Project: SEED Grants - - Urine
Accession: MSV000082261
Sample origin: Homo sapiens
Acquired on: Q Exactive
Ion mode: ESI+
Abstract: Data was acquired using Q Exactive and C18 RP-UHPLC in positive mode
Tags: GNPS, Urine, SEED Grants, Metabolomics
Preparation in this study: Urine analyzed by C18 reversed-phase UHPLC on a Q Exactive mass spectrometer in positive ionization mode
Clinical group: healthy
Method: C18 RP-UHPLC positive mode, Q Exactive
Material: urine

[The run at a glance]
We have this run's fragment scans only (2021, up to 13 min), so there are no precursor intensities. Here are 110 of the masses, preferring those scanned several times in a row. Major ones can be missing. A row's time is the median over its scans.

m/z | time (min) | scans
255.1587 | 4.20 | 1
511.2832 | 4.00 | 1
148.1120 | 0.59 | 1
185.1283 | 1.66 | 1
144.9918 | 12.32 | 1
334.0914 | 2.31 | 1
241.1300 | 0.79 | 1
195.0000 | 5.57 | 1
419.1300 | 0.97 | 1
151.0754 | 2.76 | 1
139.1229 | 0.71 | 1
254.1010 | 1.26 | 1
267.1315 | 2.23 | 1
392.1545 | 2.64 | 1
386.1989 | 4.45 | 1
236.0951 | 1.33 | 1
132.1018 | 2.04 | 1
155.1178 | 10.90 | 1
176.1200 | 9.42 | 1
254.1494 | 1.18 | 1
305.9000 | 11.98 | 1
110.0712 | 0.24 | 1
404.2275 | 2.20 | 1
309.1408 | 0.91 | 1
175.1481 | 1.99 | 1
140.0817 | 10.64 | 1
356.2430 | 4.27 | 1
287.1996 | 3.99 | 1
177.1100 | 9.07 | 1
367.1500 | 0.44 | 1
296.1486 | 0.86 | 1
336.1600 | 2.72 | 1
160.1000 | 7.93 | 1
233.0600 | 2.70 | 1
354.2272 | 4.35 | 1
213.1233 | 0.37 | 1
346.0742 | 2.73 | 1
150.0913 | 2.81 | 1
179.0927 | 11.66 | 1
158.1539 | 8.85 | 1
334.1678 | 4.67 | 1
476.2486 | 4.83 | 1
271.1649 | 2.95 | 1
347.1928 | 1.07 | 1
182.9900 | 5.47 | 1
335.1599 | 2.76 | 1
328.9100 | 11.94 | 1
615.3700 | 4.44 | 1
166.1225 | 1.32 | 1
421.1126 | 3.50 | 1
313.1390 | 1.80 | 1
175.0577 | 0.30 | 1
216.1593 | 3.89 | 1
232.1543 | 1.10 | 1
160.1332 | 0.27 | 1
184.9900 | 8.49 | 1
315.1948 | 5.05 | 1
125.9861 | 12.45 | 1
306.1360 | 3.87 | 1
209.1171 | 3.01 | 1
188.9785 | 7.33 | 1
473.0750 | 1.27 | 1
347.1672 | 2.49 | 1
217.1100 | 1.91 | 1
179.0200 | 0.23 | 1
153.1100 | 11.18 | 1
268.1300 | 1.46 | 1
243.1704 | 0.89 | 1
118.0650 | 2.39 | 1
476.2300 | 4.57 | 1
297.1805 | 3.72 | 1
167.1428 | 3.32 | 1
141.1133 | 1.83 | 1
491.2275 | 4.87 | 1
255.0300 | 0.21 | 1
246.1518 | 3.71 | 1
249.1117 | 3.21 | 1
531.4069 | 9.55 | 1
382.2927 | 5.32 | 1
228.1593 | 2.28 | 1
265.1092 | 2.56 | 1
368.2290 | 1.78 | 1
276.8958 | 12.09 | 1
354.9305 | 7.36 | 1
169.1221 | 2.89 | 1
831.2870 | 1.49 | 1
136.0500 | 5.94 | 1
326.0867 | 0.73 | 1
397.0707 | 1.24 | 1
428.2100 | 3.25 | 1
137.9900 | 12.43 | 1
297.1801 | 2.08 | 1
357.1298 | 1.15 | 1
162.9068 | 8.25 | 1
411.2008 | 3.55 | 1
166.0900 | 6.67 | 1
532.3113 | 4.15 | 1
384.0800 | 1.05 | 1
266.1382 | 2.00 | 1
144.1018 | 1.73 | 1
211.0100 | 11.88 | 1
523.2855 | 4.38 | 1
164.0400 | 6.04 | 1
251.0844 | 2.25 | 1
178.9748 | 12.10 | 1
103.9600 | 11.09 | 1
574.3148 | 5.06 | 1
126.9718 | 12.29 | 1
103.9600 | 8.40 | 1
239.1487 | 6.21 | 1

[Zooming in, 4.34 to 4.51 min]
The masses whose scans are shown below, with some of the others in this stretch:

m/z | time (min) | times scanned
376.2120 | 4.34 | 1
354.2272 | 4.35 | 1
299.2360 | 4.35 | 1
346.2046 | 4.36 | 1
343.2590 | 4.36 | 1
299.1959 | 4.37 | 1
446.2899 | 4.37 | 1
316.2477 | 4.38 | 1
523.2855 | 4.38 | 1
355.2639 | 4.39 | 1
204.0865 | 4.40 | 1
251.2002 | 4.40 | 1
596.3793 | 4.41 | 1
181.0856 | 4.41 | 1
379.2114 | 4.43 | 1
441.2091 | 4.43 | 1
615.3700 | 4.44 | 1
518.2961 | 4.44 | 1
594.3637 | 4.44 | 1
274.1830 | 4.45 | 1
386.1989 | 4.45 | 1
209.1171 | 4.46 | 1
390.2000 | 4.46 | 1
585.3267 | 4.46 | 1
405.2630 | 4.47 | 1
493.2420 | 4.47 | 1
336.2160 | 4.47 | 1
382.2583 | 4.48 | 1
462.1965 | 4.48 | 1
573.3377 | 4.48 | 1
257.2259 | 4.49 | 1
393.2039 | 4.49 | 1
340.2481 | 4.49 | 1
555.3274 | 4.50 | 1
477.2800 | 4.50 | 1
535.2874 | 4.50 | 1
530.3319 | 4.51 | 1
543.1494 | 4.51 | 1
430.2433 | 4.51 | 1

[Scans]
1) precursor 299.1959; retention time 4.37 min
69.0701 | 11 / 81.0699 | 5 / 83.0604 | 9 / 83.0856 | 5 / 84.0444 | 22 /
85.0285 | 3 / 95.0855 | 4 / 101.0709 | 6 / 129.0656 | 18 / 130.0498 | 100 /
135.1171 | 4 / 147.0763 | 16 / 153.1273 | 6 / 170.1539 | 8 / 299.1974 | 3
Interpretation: Ion formula C15H27N2O4+; adduct and structure open. Class: Carboxylic acids and derivatives.
Peak formulas, by exact mass: m/z 299.1974 precursor | m/z 170.1539 C10H20NO+ | m/z 153.1273 C10H17O+ | m/z 147.0763 C5H11N2O3+ | m/z 130.0498 C5H8NO3+ | m/z 129.0656 C5H9N2O2+ | m/z 101.0709 C4H9N2O+ | m/z 84.0444 C4H6NO+ | m/z 83.0856 C6H11+ | m/z 83.0604 C4H7N2+ | m/z 81.0699 C6H9+ | m/z 69.0701 C5H9+

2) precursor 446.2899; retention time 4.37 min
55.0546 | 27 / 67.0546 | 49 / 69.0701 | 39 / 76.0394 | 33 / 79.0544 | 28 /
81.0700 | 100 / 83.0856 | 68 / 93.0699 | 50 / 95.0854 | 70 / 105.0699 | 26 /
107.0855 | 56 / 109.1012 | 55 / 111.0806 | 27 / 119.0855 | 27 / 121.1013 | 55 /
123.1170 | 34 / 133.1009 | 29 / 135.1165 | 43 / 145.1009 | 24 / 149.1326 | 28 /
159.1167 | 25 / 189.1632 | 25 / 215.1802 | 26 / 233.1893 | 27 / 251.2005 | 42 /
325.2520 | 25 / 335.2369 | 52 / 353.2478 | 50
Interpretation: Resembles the [M+H]+ spectrum of Glycoursodeoxycholic acid (CC(CCC(=O)NCC(=O)O)C1CCC2C3C(O)CC4CC(O)CCC4(C)C3CCC12C, m/z 450.3214); the precursor differs by -H4. Ion C26H40NO5+, neutral C26H39NO5. The link is tentative.
Peak formulas, by exact mass: m/z 335.2369 C24H31O+ | m/z 215.1802 C16H23+ | m/z 189.1632 C14H21+ | m/z 159.1167 C12H15+ | m/z 149.1326 C11H17+ | m/z 145.1009 C11H13+ | m/z 135.1165 C10H15+ | m/z 133.1009 C10H13+ | m/z 121.1013 C9H13+ | m/z 119.0855 C9H11+ | m/z 109.1012 C8H13+ | m/z 107.0855 C8H11+ | m/z 105.0699 C8H9+ | m/z 95.0854 C7H11+ | m/z 93.0699 C7H9+ | m/z 83.0856 C6H11+ | m/z 81.0700 C6H9+ | m/z 79.0544 C6H7+ | m/z 76.0394 C2H6NO2+ | m/z 69.0701 C5H9+ | m/z 67.0546 C5H7+ | m/z 55.0546 C4H7+

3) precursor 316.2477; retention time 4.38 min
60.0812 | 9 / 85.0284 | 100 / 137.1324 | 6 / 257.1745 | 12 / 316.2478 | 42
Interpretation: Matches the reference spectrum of CAR 10:0: C17H33NO4, ion [M+H]+. Compound class: acylcarnitine.
Peak formulas, by exact mass: m/z 316.2478 precursor | m/z 257.1745 C14H25O4+ (loss of C3H9N) | m/z 85.0284 C4H5O2+ | m/z 60.0812 C3H10N+

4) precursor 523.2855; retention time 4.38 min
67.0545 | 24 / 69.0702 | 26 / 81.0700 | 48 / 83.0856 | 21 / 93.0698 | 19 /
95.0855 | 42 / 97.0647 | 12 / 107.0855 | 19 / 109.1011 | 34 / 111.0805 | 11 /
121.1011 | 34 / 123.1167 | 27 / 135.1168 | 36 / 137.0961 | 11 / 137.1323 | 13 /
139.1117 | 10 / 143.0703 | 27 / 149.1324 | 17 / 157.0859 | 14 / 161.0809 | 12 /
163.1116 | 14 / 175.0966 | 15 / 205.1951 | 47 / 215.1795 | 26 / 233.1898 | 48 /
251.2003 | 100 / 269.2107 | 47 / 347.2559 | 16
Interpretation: C23H43N2O11+; most likely C23H39NO11 as [M+NH4]+. No structure assigned.
Peak formulas, by exact mass: m/z 269.2107 C16H29O3+ | m/z 251.2003 C16H27O2+ | m/z 233.1898 C16H25O+ | m/z 215.1795 C16H23+ | m/z 205.1951 C15H25+ | m/z 175.0966 C8H15O4+ | m/z 163.1116 C11H15O+ | m/z 161.0809 C7H13O4+ | m/z 157.0859 C8H13O3+ | m/z 149.1324 C11H17+ | m/z 143.0703 C7H11O3+ | m/z 139.1117 C9H15O+ | m/z 137.1323 C10H17+ | m/z 137.0961 C9H13O+ | m/z 135.1168 C10H15+ | m/z 123.1167 C9H15+ | m/z 121.1011 C9H13+ | m/z 111.0805 C7H11O+ | m/z 109.1011 C8H13+ | m/z 107.0855 C8H11+ | m/z 97.0647 C6H9O+ | m/z 95.0855 C7H11+ | m/z 93.0698 C7H9+ | m/z 83.0856 C6H11+ | m/z 81.0700 C6H9+ | m/z 69.0702 C5H9+ | m/z 67.0545 C5H7+

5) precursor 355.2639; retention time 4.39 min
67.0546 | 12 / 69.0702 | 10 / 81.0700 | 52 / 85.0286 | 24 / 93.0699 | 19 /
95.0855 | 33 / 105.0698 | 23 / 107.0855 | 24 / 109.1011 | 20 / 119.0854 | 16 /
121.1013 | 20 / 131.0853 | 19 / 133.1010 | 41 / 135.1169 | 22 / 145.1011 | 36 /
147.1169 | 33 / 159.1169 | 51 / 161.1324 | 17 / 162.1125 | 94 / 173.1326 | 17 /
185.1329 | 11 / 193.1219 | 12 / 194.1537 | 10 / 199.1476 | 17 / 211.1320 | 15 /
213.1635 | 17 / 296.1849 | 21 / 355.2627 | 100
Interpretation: Ion formula probably C24H35O2+.
Peak formulas, by exact mass: m/z 355.2627 precursor | m/z 213.1635 C16H21+ | m/z 199.1476 C15H19+ | m/z 193.1219 C12H17O2+ | m/z 185.1329 C14H17+ | m/z 173.1326 C13H17+ | m/z 161.1324 C12H17+ | m/z 159.1169 C12H15+ | m/z 147.1169 C11H15+ | m/z 145.1011 C11H13+ | m/z 135.1169 C10H15+ | m/z 133.1010 C10H13+ | m/z 131.0853 C10H11+ | m/z 121.1013 C9H13+ | m/z 119.0854 C9H11+ | m/z 109.1011 C8H13+ | m/z 107.0855 C8H11+ | m/z 105.0698 C8H9+ | m/z 95.0855 C7H11+ | m/z 93.0699 C7H9+ | m/z 85.0286 C4H5O2+ | m/z 81.0700 C6H9+ | m/z 69.0702 C5H9+ | m/z 67.0546 C5H7+

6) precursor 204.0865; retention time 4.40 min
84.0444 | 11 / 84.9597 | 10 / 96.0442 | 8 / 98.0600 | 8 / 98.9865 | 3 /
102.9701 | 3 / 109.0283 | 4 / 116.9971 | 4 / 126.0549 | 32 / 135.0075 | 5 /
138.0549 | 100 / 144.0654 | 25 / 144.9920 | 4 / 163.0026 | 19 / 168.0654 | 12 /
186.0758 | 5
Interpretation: Ion formula C8H14NO5+; adduct and structure open. Class: Organooxygen compounds.
Peak formulas, by exact mass: m/z 186.0758 C8H12NO4+ (loss of H2O) | m/z 168.0654 C8H10NO3+ (loss of 2 H2O) | m/z 144.0654 C6H10NO3+ (loss of C2H4O2) | m/z 138.0549 C7H8NO2+ | m/z 126.0549 C6H8NO2+ (loss of C2H6O3) | m/z 98.0600 C5H8NO+ | m/z 96.0442 C5H6NO+ | m/z 84.0444 C4H6NO+

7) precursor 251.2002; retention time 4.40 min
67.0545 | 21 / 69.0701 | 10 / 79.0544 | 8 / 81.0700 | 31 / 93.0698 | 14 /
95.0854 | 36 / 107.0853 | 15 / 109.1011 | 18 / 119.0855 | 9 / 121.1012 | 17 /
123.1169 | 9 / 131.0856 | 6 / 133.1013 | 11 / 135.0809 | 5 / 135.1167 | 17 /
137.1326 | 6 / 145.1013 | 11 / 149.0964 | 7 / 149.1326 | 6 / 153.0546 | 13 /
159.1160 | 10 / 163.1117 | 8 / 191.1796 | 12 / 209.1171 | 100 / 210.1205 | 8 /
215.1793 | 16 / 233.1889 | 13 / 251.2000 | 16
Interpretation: Ion formula C16H27O2+; adduct and structure open.
Peak formulas, by exact mass: m/z 251.2000 precursor | m/z 233.1889 C16H25O+ (loss of H2O) | m/z 215.1793 C16H23+ (loss of 2 H2O) | m/z 191.1796 C14H23+ (loss of C2H4O2) | m/z 163.1117 C11H15O+ (loss of C5H12O) | m/z 149.1326 C11H17+ | m/z 149.0964 C10H13O+ | m/z 137.1326 C10H17+ | m/z 135.1167 C10H15+ | m/z 135.0809 C9H11O+ | m/z 133.1013 C10H13+ | m/z 131.0856 C10H11+ | m/z 123.1169 C9H15+ | m/z 121.1012 C9H13+ | m/z 119.0855 C9H11+ | m/z 109.1011 C8H13+ | m/z 107.0853 C8H11+ | m/z 95.0854 C7H11+ | m/z 93.0698 C7H9+ | m/z 81.0700 C6H9+ | m/z 79.0544 C6H7+ | m/z 69.0701 C5H9+ | m/z 67.0545 C5H7+

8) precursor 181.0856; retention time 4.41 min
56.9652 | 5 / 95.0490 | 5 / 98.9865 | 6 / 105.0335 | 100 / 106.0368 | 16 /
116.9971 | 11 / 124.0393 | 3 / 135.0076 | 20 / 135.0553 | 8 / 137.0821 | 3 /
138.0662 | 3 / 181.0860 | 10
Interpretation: C10H13O3+; most likely C10H12O3 as [M+H]+. No structure assigned.
Peak formulas, by exact mass: m/z 181.0860 precursor | m/z 105.0335 C7H5O+ (loss of C3H8O2) | m/z 95.0490 C6H7O+ (loss of C4H6O2)

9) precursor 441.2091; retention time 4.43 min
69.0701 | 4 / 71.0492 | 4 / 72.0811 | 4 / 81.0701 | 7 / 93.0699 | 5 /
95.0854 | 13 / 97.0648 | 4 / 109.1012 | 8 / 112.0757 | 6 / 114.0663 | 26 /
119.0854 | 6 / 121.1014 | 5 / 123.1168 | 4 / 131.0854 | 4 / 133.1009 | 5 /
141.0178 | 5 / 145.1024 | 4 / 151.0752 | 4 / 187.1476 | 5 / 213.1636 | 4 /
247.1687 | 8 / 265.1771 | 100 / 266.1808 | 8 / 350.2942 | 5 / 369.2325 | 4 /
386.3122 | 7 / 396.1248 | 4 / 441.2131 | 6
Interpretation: C20H34NaO9+; most likely C20H34O9 as [M+Na]+. No structure assigned. A better scan would help confirm this.
Peak formulas, by exact mass: m/z 441.2131 precursor | m/z 265.1771 C14H26NaO3+ | m/z 247.1687 C16H23O2+ | m/z 213.1636 C16H21+ | m/z 187.1476 C14H19+ | m/z 151.0752 C9H11O2+ | m/z 141.0178 C6H5O4+ | m/z 133.1009 C10H13+ | m/z 123.1168 C9H15+ | m/z 121.1014 C9H13+ | m/z 119.0854 C9H11+ | m/z 109.1012 C8H13+ | m/z 95.0854 C7H11+ | m/z 93.0699 C7H9+ | m/z 81.0701 C6H9+

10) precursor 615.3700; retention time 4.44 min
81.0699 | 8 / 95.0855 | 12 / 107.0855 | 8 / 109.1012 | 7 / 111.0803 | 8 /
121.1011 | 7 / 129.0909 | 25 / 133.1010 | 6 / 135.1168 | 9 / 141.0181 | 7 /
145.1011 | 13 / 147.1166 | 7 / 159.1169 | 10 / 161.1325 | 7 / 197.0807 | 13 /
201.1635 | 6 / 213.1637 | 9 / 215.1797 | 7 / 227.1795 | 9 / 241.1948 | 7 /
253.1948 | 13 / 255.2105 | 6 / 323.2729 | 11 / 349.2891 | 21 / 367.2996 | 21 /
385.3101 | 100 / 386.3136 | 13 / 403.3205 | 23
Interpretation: C32H55O11+; most likely C32H54O11 as [M+H]+. No structure assigned. Class: Steroids and steroid derivatives.
Peak formulas, by exact mass: m/z 403.3205 C26H43O3+ | m/z 385.3101 C26H41O2+ | m/z 323.2729 C24H35+ | m/z 255.2105 C19H27+ | m/z 253.1948 C19H25+ | m/z 241.1948 C18H25+ | m/z 227.1795 C17H23+ | m/z 215.1797 C16H23+ | m/z 213.1637 C16H21+ | m/z 201.1635 C15H21+ | m/z 197.0807 C10H13O4+ | m/z 161.1325 C12H17+ | m/z 159.1169 C12H15+ | m/z 147.1166 C11H15+ | m/z 145.1011 C11H13+ | m/z 141.0181 C6H5O4+ | m/z 135.1168 C10H15+ | m/z 133.1010 C10H13+ | m/z 129.0909 C7H13O2+ | m/z 121.1011 C9H13+ | m/z 111.0803 C7H11O+ | m/z 109.1012 C8H13+ | m/z 107.0855 C8H11+ | m/z 95.0855 C7H11+ | m/z 81.0699 C6H9+

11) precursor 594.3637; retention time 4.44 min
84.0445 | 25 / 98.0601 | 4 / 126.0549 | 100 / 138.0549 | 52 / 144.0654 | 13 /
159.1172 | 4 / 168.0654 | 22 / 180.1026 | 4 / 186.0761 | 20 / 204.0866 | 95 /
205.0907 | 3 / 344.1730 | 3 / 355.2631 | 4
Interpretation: Tentatively CC(=O)NC1C(OC2C=C3CC(O)CCC3(C)C3CCC4(C)C(C(C)CCC(=O)O)CCC4C23)OC(CO)C(O)C1O or a related isomer (C32H51NO9, [M+H]+). Class: Steroids and steroid derivatives.
Structure candidates, most likely first: CC(=O)NC1C(OC2C=C3CC(O)CCC3(C)C3CCC4(C)C(C(C)CCC(=O)O)CCC4C23)OC(CO)C(O)C1O as [M+H]+ (34%) | CC(=O)NC1C(OC2CCC3(C)C(C2)C(O)C(O)C2C4CCC(C(C)CCC(=O)O)C4(C)CCC23)OC(CO)C(O)C1O as [M+H-H2O]+ (8%) | not listed (58%)
Peak formulas, by exact mass: m/z 204.0866 C8H14NO5+ | m/z 186.0761 C8H12NO4+ | m/z 168.0654 C8H10NO3+ | m/z 159.1172 C12H15+ | m/z 144.0654 C6H10NO3+ | m/z 138.0549 C7H8NO2+ | m/z 126.0549 C6H8NO2+ | m/z 84.0445 C4H6NO+

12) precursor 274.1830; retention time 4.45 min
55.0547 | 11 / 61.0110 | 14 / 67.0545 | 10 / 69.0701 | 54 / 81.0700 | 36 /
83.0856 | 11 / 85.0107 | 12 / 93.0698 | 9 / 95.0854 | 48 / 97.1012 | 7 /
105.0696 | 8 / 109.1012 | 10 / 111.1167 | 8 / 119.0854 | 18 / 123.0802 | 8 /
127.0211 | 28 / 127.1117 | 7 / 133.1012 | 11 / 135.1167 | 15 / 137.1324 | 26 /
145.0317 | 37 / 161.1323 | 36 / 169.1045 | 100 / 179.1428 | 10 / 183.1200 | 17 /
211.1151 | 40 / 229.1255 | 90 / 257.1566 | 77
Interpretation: Ion formula C14H28NO2S+; adduct and structure open.
Peak formulas, by exact mass: m/z 257.1566 C14H25O2S+ (loss of NH3) | m/z 229.1255 C12H21O2S+ (loss of C2H7N) | m/z 211.1151 C12H19OS+ | m/z 183.1200 C11H19S+ (loss of C3H9NO2) | m/z 179.1428 C12H19O+ | m/z 169.1045 C10H17S+ | m/z 161.1323 C12H17+ | m/z 145.0317 C6H9O2S+ | m/z 137.1324 C10H17+ | m/z 135.1167 C10H15+ | m/z 133.1012 C10H13+ | m/z 127.1117 C8H15O+ | m/z 127.0211 C6H7OS+ | m/z 123.0802 C8H11O+ | m/z 119.0854 C9H11+ | m/z 111.1167 C8H15+ | m/z 109.1012 C8H13+ | m/z 105.0696 C8H9+ | m/z 97.1012 C7H13+ | m/z 95.0854 C7H11+ | m/z 93.0698 C7H9+ | m/z 85.0107 C4H5S+ | m/z 83.0856 C6H11+ | m/z 81.0700 C6H9+ | m/z 69.0701 C5H9+ | m/z 67.0545 C5H7+ | m/z 61.0110 C2H5S+ | m/z 55.0547 C4H7+

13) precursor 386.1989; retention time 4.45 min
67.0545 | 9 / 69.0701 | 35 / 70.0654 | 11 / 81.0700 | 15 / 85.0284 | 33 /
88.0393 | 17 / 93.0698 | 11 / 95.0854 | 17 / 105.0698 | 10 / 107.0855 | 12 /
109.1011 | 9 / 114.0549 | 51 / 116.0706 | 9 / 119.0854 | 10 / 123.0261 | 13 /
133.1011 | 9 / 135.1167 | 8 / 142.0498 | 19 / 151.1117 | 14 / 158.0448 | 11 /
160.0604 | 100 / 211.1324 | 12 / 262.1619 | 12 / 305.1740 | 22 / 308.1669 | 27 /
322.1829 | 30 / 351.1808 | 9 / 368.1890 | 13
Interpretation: Ion formula probably C19H32NO5S+.
Peak formulas, by exact mass: m/z 368.1890 C19H30NO4S+ (loss of H2O) | m/z 322.1829 C18H28NO2S+ (loss of CH2O2 + H2O) | m/z 308.1669 C17H26NO2S+ (loss of C2H6O3) | m/z 305.1740 C18H25O4+ | m/z 262.1619 C16H24NS+ | m/z 211.1324 C12H19O3+ | m/z 160.0604 C6H10NO4+ | m/z 158.0448 C6H8NO4+ | m/z 151.1117 C10H15O+ | m/z 142.0498 C6H8NO3+ | m/z 135.1167 C10H15+ | m/z 133.1011 C10H13+ | m/z 123.0261 C7H7S+ | m/z 119.0854 C9H11+ | m/z 116.0706 C5H10NO2+ | m/z 114.0549 C5H8NO2+ | m/z 109.1011 C8H13+ | m/z 107.0855 C8H11+ | m/z 105.0698 C8H9+ | m/z 95.0854 C7H11+ | m/z 93.0698 C7H9+ | m/z 88.0393 C3H6NO2+ | m/z 85.0284 C4H5O2+ | m/z 81.0700 C6H9+ | m/z 70.0654 C4H8N+ | m/z 69.0701 C5H9+ | m/z 67.0545 C5H7+

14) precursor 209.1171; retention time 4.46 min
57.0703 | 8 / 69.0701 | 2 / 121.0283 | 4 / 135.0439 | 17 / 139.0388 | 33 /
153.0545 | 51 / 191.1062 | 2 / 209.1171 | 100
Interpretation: Ion formula C12H17O3+; adduct and structure open.
Peak formulas, by exact mass: m/z 209.1171 precursor | m/z 153.0545 C8H9O3+ (loss of C4H8) | m/z 139.0388 C7H7O3+ (loss of C5H10) | m/z 135.0439 C8H7O2+ (loss of C4H10O) | m/z 121.0283 C7H5O2+ (loss of C5H12O) | m/z 57.0703 C4H9+

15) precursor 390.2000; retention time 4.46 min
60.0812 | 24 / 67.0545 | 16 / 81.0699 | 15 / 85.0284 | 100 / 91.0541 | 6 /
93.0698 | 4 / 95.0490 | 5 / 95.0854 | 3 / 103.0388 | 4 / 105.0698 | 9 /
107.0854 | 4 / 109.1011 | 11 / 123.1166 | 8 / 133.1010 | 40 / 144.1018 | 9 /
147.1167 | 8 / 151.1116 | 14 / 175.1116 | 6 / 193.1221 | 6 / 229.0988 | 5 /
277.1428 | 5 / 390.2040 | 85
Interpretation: Small ions: 151.1116 C10H15O+, 147.1167 C11H15+, 144.1018 C7H14NO2+, 133.1010 C10H13+, 123.1166 C9H15+, 109.1011 C8H13+, 105.0698 C8H9+, 91.0541 C7H7+, 85.0284 C4H5O2+, 81.0699 C6H9+, 67.0545 C5H7+, 60.0812 C3H10N+. Ranked ion formulas (unconfirmed): C18H29N3NaO5+, score 0.09.

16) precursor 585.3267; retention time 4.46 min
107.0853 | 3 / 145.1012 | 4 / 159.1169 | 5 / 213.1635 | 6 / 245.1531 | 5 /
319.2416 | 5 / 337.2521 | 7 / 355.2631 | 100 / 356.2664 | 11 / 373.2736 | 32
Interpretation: C30H49O11+; most likely C30H48O11 as [M+H]+. No structure assigned. Class: Steroids and steroid derivatives.
Structure candidates for C30H48O11 [M+H]+, most likely first: hyocholate 6-O-(beta-glucuronate), CC(CCC(=O)O)C1CCC2C3C(O)C(OC4OC(C(=O)O)C(O)C(O)C4O)C4CC(O)CCC4(C)C3CCC12C (8%) | CC(CCC(=O)O)C1CCC2C3C(OC4OC(C(=O)O)C(O)C(O)C4O)C(O)C4CC(O)CCC4(C)C3CCC12C (6%) | not listed (86%)
Peak formulas, by exact mass: m/z 373.2736 C24H37O3+ | m/z 355.2631 C24H35O2+ | m/z 319.2416 C24H31+ | m/z 245.1531 C16H21O2+ | m/z 213.1635 C16H21+ | m/z 159.1169 C12H15+ | m/z 145.1012 C11H13+

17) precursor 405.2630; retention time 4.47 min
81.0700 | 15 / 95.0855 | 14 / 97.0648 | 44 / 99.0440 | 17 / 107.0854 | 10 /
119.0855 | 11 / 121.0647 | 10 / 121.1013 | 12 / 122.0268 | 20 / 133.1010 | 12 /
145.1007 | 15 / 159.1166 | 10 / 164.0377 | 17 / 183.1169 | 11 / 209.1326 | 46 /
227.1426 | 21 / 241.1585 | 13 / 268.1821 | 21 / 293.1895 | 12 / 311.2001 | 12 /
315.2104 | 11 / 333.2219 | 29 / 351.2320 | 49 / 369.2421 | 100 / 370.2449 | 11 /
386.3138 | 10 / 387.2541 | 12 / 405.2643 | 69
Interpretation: Ion formula C24H37O5+; adduct and structure open. Class: Steroids and steroid derivatives.
Peak formulas, by exact mass: m/z 405.2643 precursor | m/z 387.2541 C24H35O4+ (loss of H2O) | m/z 369.2421 C24H33O3+ (loss of 2 H2O) | m/z 351.2320 C24H31O2+ (loss of 3 H2O) | m/z 333.2219 C24H29O+ | m/z 315.2104 C24H27+ | m/z 311.2001 C21H27O2+ | m/z 293.1895 C21H25O+ | m/z 268.1821 C19H24O+• | m/z 241.1585 C17H21O+ | m/z 227.1426 C16H19O+ | m/z 209.1326 C16H17+ | m/z 183.1169 C14H15+ | m/z 159.1166 C12H15+ | m/z 145.1007 C11H13+ | m/z 133.1010 C10H13+ | m/z 121.1013 C9H13+ | m/z 121.0647 C8H9O+ | m/z 119.0855 C9H11+ | m/z 107.0854 C8H11+ | m/z 99.0440 C5H7O2+ | m/z 97.0648 C6H9O+ | m/z 95.0855 C7H11+ | m/z 81.0700 C6H9+

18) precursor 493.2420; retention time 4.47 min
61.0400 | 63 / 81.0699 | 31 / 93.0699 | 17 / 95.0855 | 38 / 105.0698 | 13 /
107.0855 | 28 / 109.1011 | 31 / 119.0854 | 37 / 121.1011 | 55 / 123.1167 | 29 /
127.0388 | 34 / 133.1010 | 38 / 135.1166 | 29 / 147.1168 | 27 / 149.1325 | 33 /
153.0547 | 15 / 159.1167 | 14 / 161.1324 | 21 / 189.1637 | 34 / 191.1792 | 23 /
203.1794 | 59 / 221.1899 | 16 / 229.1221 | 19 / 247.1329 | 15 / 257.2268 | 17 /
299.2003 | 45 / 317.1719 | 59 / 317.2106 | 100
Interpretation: Ion formula probably C26H37O9+.
Peak formulas, by exact mass: m/z 317.2106 C20H29O3+ | m/z 299.2003 C20H27O2+ | m/z 257.2268 C19H29+ | m/z 247.1329 C15H19O3+ | m/z 229.1221 C15H17O2+ | m/z 221.1899 C15H25O+ | m/z 203.1794 C15H23+ | m/z 191.1792 C14H23+ | m/z 189.1637 C14H21+ | m/z 161.1324 C12H17+ | m/z 159.1167 C12H15+ | m/z 153.0547 C8H9O3+ | m/z 149.1325 C11H17+ | m/z 147.1168 C11H15+ | m/z 135.1166 C10H15+ | m/z 133.1010 C10H13+ | m/z 127.0388 C6H7O3+ | m/z 123.1167 C9H15+ | m/z 121.1011 C9H13+ | m/z 119.0854 C9H11+ | m/z 109.1011 C8H13+ | m/z 107.0855 C8H11+ | m/z 105.0698 C8H9+ | m/z 95.0855 C7H11+ | m/z 93.0699 C7H9+ | m/z 81.0699 C6H9+

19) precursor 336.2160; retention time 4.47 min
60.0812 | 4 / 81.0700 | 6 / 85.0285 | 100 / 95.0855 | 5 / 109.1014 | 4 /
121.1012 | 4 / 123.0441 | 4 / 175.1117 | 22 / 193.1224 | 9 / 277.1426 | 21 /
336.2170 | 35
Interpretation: Ion formula probably C19H30NO4+.
Peak formulas, by exact mass: m/z 336.2170 precursor | m/z 277.1426 C16H21O4+ (loss of C3H9N) | m/z 193.1224 C12H17O2+ | m/z 175.1117 C12H15O+ | m/z 109.1014 C8H13+ | m/z 95.0855 C7H11+ | m/z 85.0285 C4H5O2+ | m/z 81.0700 C6H9+

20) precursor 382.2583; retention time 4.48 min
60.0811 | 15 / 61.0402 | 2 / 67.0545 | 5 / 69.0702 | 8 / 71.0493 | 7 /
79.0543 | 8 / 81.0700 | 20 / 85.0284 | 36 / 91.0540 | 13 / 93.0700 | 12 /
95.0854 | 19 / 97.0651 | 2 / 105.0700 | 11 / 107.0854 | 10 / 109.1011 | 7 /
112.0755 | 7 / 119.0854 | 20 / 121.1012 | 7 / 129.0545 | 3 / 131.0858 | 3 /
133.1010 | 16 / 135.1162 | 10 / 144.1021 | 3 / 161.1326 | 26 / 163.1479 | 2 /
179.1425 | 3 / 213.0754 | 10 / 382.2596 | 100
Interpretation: CAR 14:3;O, C21H35NO5, [M+H]+; acylcarnitine by its class-specific fragments.
Peak formulas, by exact mass: m/z 382.2596 precursor | m/z 213.0754 C10H13O5+ | m/z 179.1425 C12H19O+ | m/z 163.1479 C12H19+ | m/z 161.1326 C12H17+ | m/z 144.1021 C7H14NO2+ | m/z 135.1162 C10H15+ | m/z 133.1010 C10H13+ | m/z 131.0858 C10H11+ | m/z 129.0545 C6H9O3+ | m/z 121.1012 C9H13+ | m/z 119.0854 C9H11+ | m/z 112.0755 C6H10NO+ | m/z 109.1011 C8H13+ | m/z 107.0854 C8H11+ | m/z 105.0700 C8H9+ | m/z 97.0651 C6H9O+ | m/z 95.0854 C7H11+ | m/z 93.0700 C7H9+ | m/z 91.0540 C7H7+ | m/z 85.0284 C4H5O2+ | m/z 81.0700 C6H9+ | m/z 79.0543 C6H7+ | m/z 71.0493 C4H7O+ | m/z 69.0702 C5H9+ | m/z 67.0545 C5H7+ | m/z 60.0811 C3H10N+

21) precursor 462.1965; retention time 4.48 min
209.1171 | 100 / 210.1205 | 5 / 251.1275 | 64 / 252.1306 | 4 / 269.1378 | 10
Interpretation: C20H32NO11+; most likely C20H28O11 as [M+NH4]+. No structure assigned.
Peak formulas, by exact mass: m/z 269.1378 C14H21O5+ | m/z 251.1275 C14H19O4+ | m/z 209.1171 C12H17O3+

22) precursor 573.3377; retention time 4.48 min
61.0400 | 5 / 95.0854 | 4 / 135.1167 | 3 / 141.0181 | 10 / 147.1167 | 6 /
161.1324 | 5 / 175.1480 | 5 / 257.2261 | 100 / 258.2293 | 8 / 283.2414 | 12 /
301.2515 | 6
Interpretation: Small ions: 161.1324 C12H17+, 147.1167 C11H15+. Ranked ion formulas (unconfirmed): C28H49N2O10+, score 0.43.

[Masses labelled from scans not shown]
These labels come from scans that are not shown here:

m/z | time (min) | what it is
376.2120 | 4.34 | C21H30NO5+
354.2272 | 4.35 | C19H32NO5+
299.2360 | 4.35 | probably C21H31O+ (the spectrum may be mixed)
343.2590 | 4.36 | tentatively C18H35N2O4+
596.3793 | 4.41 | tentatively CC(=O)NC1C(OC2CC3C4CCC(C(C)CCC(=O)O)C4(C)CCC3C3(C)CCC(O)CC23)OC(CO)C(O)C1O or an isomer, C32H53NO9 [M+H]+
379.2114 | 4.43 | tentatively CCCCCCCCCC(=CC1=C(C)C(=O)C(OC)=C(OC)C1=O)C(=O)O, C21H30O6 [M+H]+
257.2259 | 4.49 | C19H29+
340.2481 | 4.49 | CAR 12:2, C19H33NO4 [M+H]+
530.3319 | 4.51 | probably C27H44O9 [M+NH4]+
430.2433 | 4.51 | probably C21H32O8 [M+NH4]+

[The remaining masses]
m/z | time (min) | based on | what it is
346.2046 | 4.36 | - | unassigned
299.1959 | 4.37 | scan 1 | C15H27N2O4+
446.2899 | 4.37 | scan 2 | probably C26H39NO5 [M+H]+
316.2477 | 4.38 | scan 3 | putatively CAR 10:0, C17H33NO4 [M+H]+
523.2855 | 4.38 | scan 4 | probably C23H39NO11 [M+NH4]+
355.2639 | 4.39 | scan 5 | tentatively C24H35O2+
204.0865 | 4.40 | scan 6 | C8H14NO5+
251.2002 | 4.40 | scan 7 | C16H27O2+
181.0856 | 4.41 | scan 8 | probably C10H12O3 [M+H]+
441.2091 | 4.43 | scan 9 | probably C20H34O9 [M+Na]+
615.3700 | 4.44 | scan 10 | probably C32H54O11 [M+H]+
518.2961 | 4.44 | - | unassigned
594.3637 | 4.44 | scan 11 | tentatively CC(=O)NC1C(OC2C=C3CC(O)CCC3(C)C3CCC4(C)C(C(C)CCC(=O)O)CCC4C23)OC(CO)C(O)C1O or an isomer, C32H51NO9 [M+H]+
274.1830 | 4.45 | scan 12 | C14H28NO2S+
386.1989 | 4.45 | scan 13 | tentatively C19H32NO5S+
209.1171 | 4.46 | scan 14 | C12H17O3+
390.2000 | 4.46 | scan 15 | unassigned
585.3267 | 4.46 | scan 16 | probably C30H48O11 [M+H]+
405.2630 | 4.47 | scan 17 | C24H37O5+
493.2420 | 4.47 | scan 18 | tentatively C26H37O9+
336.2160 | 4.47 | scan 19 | tentatively C19H30NO4+
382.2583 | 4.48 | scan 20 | CAR 14:3;O, C21H35NO5 [M+H]+
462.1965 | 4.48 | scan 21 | probably C20H28O11 [M+NH4]+
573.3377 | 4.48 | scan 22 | unassigned
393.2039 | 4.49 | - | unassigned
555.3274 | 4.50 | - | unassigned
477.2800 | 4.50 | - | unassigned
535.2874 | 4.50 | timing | probably [M+Na]+ of the molecule that gives 530.3319 (C27H44O9)
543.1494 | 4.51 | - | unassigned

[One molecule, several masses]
- At 4.51 min, 2 masses probably come from one molecule, C27H44O9: 530.3319 [M+NH4]+ and 535.2874 [M+Na]+.